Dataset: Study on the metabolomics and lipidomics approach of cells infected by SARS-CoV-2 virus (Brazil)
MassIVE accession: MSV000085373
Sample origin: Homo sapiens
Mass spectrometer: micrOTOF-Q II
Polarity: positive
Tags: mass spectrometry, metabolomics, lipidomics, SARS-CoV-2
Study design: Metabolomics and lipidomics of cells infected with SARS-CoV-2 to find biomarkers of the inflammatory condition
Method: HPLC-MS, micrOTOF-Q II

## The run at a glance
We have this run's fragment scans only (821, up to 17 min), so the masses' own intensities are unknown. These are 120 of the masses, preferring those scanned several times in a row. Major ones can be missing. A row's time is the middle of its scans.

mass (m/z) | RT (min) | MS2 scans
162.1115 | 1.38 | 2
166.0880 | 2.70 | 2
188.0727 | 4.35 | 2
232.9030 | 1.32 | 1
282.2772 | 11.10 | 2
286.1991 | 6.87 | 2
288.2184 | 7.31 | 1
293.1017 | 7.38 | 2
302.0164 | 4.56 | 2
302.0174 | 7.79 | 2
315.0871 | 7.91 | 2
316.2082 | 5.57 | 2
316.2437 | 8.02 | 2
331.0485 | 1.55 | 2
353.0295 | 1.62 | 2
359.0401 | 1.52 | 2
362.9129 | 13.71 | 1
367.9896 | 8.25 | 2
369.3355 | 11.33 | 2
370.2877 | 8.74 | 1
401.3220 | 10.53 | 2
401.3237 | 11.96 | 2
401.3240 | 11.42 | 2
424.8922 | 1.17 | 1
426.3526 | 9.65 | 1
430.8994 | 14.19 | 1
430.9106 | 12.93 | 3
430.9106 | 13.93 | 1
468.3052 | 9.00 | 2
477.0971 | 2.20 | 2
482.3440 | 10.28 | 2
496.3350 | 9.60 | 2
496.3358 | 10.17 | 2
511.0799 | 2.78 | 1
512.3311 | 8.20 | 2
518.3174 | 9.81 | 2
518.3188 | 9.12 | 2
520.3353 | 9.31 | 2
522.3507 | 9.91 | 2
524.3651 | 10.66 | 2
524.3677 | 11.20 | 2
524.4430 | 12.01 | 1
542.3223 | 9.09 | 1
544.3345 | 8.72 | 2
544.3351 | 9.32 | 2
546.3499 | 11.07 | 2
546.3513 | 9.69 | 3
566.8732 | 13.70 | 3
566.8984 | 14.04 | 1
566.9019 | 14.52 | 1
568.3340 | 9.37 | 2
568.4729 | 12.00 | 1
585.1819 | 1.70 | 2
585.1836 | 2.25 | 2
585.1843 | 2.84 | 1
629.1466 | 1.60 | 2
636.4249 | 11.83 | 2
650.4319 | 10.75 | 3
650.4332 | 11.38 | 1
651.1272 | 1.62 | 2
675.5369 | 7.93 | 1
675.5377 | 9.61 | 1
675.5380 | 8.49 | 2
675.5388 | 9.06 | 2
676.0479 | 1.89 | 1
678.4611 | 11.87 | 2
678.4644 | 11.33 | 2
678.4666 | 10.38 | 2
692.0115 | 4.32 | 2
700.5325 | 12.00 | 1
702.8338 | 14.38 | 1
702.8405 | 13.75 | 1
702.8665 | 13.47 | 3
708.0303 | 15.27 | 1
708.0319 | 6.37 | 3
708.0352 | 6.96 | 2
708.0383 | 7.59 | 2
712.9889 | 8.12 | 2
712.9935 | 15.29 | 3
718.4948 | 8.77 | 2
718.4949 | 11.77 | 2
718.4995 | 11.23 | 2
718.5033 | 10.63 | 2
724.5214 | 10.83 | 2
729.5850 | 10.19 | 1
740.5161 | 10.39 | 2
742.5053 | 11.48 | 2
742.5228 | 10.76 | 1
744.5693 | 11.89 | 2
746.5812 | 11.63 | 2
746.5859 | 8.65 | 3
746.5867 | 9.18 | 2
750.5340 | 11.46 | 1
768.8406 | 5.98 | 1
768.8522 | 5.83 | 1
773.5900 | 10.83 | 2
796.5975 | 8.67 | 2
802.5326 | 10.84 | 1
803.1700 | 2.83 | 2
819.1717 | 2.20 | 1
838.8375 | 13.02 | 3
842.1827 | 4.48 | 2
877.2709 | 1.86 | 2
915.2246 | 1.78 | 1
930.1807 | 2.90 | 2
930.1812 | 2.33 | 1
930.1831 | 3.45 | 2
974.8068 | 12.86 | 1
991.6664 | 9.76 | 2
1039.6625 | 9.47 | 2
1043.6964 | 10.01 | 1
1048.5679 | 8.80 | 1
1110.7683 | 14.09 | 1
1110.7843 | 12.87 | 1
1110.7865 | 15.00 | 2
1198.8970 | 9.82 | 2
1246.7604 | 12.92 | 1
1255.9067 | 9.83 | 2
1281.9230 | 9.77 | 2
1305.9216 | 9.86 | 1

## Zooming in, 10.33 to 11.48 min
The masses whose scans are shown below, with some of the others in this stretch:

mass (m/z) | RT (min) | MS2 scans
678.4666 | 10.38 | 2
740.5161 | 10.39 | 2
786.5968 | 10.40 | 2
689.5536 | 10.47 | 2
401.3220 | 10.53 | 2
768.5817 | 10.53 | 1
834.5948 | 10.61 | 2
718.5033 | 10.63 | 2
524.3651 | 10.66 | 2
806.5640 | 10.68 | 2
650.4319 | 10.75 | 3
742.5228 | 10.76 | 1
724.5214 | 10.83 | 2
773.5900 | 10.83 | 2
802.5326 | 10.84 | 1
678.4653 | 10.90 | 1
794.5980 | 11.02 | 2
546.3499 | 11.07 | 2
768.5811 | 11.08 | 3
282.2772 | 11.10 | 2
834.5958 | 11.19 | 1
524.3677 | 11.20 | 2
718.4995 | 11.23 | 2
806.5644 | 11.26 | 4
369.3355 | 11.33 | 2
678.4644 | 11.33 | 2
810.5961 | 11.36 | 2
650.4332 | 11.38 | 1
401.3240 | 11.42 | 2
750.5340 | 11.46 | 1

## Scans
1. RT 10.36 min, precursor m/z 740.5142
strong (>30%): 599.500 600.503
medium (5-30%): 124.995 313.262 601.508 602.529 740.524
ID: Level 3: PE 36:4 | C41H74NO8P | [M+H]+. Only the total of carbons and double bonds is known.
Fragment ions: 599.500: C39H67O4+; 740.524: C41H75NO8P+ precursor

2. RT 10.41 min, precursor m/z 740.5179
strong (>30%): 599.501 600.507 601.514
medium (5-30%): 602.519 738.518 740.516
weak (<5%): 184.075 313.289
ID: phosphatidylethanolamine; PE 36:4; C41H74NO8P; [M+H]+.
Fragment ions: 313.289: C23H37+; 599.501: C39H67O4+; 600.507: C35H71NO4P+; 601.514: C39H69O4+; 740.516: C41H75NO8P+ precursor

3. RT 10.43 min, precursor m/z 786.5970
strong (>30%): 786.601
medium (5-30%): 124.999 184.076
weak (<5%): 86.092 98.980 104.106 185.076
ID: Composition C44H85NO8P+; not identified further.

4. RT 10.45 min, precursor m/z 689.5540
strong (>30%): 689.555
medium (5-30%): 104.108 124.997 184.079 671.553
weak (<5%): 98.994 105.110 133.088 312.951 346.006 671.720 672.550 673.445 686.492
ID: Best ion formula, uncertain: C38H78N2O6P+.

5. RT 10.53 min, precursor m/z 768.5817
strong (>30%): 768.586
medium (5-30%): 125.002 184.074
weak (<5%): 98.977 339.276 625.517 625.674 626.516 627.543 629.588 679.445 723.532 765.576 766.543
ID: Lipid: PC O-36:4 (C44H82NO7P, [M+H]+).
Fragment ions: 627.543: C38H76O4P+; 629.588: C42H77O3+; 723.532: C42H76O7P+ (C2H7N lost); 768.586: C44H83NO7P+ precursor

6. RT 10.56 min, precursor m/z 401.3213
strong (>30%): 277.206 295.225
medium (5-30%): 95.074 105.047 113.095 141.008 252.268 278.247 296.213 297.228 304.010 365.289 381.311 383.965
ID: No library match. No confident formula.

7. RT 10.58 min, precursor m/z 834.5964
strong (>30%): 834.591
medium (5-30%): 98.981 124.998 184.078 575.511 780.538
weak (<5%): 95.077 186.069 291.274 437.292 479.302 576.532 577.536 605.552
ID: Best ion formula, uncertain: C48H85NO8P+.

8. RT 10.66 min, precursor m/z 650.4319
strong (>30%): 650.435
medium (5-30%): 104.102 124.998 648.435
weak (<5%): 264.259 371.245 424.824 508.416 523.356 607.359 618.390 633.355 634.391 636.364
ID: Best ion formula, uncertain: C33H65NO9P+. This scan alone may not settle the call.

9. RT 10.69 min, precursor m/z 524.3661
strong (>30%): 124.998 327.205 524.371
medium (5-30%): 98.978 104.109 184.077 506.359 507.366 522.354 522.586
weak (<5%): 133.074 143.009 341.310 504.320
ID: Composition C26H55NO7P+; not identified further.

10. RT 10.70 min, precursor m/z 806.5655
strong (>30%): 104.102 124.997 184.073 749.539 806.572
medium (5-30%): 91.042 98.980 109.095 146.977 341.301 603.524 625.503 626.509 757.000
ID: Best ion formula, uncertain: C46H81NO8P+.

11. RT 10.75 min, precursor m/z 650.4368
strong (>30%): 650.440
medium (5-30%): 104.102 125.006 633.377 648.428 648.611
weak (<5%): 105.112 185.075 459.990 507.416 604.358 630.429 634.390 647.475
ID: Best ion formula, uncertain: C33H65NO9P+. This scan alone may not settle the call.

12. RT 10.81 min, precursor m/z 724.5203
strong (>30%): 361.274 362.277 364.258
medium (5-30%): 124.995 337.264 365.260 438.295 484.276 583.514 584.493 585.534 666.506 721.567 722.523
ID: Composition C41H75NO7P+; not identified further. Estimated probability 0.99. Class: Glycerophospholipids.
Fragment ions: 361.274: C23H37O3+; 364.258: C18H39NO4P+; 438.295: C21H45NO6P+; 484.276: C25H43NO6P+

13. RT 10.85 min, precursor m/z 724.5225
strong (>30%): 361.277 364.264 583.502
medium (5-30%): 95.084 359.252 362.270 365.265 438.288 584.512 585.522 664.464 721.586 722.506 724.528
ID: Likely formula C41H74NO7P ([M+H]+, ion C41H75NO7P+). Estimated probability 0.99. Class: Glycerophospholipids.
Fragment ions: 95.084: C7H11+; 361.277: C26H35N+•; 362.270: C22H36NO3+; 364.264: C25H34NO+; 583.502: C39H67O3+; 584.512: C35H71NO3P+; 585.522: C39H69O3+; 664.464: C38H67NO6P+ (C3H8O lost); 724.528: C41H75NO7P+ precursor

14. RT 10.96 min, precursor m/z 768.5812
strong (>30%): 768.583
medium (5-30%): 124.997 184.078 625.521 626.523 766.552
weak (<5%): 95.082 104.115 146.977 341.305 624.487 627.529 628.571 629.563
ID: Best ion formula, uncertain: C42H84NNaO7P+.

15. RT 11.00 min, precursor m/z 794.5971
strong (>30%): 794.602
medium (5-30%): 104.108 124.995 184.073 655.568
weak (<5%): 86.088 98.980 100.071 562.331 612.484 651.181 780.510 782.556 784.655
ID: Level 3: PC O-38:5 | C46H84NO7P | [M+H]+.
Fragment ions: 184.073: C5H15NO4P+; 655.568: C43H75O4+; 794.602: C46H85NO7P+ precursor

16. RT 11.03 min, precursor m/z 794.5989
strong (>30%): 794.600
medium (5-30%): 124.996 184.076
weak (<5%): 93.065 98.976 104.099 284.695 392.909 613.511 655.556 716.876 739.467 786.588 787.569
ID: Best ion formula, uncertain: C46H85NO7P+.

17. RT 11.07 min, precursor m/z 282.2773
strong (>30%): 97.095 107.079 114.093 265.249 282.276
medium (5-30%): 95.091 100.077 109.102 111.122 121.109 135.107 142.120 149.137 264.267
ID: Likely formula C18H35NO ([M+H]+, ion C18H36NO+). Some main peaks are unassigned, so the spectrum may be mixed.

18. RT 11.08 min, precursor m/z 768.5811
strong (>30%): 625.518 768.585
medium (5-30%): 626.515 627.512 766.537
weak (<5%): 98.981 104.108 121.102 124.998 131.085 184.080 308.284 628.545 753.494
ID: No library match. No confident formula. Small ions: 131.085 C10H11+, 121.102 C9H13+.

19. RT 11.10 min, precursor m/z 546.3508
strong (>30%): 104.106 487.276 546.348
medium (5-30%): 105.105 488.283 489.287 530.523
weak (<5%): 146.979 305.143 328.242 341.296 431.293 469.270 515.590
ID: Probably LPC 18:0, C26H54NO7P, as [M+Na]+. Estimated probability 0.87.
Fragment ions: 104.106: C5H14NO+; 328.242: C16H35NNaO4+; 487.276: C23H45NaO7P+ (C3H9N lost); 546.348: C26H54NNaO7P+ precursor

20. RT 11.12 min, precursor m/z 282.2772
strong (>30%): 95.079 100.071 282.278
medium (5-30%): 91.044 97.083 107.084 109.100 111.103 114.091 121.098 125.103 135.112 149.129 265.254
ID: Composition C18H36NO+; not identified further. This scan alone may not settle the call.

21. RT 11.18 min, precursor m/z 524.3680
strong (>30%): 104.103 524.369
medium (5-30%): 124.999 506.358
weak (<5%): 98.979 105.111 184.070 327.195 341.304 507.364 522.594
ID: Composition C26H55NO7P+; not identified further.

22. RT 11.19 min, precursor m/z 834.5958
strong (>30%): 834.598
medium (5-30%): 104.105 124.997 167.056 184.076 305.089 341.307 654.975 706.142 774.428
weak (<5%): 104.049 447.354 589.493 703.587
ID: Likely formula C48H84NO8P ([M+H]+, ion C48H85NO8P+).

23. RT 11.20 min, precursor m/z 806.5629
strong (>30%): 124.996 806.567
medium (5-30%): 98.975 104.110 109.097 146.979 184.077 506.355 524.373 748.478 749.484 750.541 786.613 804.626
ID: Composition C46H81NO8P+; not identified further.

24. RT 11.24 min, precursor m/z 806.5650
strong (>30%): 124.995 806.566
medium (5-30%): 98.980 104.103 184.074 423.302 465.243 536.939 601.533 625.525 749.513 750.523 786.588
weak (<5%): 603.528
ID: Best ion formula, uncertain: C46H81NO8P+.

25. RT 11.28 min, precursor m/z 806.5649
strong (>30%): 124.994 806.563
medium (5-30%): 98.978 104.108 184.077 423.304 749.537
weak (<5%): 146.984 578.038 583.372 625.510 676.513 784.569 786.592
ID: Best ion formula, uncertain: C46H81NO8P+.

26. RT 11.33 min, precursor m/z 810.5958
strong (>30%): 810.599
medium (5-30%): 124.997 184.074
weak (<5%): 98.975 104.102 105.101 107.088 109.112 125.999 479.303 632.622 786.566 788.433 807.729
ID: [M+H]+ of PC 38:4, C46H84NO8P (rule-based lipid annotation).

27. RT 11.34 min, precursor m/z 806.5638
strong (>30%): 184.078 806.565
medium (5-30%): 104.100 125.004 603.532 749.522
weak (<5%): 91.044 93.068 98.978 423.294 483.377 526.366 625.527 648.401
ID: Composition C46H81NO8P+; not identified further.

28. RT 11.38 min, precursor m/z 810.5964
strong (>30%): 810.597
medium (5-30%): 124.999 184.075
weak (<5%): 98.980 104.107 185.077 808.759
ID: Lipid PC 38:4 (C46H84NO8P, [M+H]+); chains and positions are not fixed. Estimated probability 0.97.
Fragment ions: 104.107: C5H14NO+; 124.999: C2H6O4P+; 184.075: C12H10NO+; 810.597: C46H85NO8P+ precursor

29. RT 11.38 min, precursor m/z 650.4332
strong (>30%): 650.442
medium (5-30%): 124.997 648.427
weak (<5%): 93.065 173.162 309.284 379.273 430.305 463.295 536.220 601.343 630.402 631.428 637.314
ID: Best ion formula, uncertain: C33H65NO9P+. This scan alone may not settle the call.

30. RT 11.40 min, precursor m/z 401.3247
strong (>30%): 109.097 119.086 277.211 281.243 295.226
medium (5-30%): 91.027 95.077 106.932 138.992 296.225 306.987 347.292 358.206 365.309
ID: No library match. No confident formula. Neutral losses: 3 H2O to 347.292. Small ions: 119.086 C9H11+.

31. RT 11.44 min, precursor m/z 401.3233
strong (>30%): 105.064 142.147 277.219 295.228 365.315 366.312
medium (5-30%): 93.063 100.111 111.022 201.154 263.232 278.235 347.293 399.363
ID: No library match. No confident formula. Neutral losses: 3 H2O to 347.293. Small ions: 105.064 C3H9N2O2+, 100.111 C6H14N+.

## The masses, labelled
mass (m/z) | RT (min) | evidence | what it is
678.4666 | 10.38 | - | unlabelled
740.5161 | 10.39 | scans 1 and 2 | PE 36:4, C41H74NO8P [M+H]+
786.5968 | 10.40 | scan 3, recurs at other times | probably C44H85NO8P+ (perhaps background, or a peak's tail)
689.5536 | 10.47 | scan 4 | tentatively C38H78N2O6P+
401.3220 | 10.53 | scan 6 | unlabelled
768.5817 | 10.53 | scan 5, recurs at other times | PC O-36:4, C44H82NO7P [M+H]+ (perhaps background, or a peak's tail)
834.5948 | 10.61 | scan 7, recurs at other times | tentatively C48H85NO8P+ (perhaps background, or a peak's tail)
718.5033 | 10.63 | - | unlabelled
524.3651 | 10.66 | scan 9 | probably C26H55NO7P+
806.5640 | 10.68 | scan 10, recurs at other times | tentatively C46H81NO8P+ (perhaps background, or a peak's tail)
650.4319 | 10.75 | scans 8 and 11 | tentatively C33H65NO9P+
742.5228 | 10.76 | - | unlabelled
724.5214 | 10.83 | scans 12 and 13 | probably C41H74NO7P [M+H]+
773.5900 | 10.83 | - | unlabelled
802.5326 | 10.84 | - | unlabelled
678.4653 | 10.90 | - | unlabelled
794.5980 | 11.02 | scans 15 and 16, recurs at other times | PC O-38:5, C46H84NO7P [M+H]+ (perhaps background, or a peak's tail)
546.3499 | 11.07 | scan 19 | likely LPC 18:0, C26H54NO7P [M+Na]+
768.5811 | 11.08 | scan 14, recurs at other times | tentatively C42H84NNaO7P+ (perhaps background, or a peak's tail)
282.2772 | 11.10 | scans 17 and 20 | probably C18H35NO [M+H]+ (the spectrum may be mixed)
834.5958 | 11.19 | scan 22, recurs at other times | probably C48H84NO8P [M+H]+ (perhaps background, or a peak's tail)
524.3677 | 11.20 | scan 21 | probably C26H55NO7P+
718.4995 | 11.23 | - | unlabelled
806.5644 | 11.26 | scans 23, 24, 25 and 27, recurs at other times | probably C46H81NO8P+ (perhaps background, or a peak's tail)
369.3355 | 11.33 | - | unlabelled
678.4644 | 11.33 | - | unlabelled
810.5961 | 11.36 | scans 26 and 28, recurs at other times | PC 38:4, C46H84NO8P [M+H]+ (perhaps background, or a peak's tail)
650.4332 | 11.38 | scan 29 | tentatively C33H65NO9P+
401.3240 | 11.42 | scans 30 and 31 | unlabelled
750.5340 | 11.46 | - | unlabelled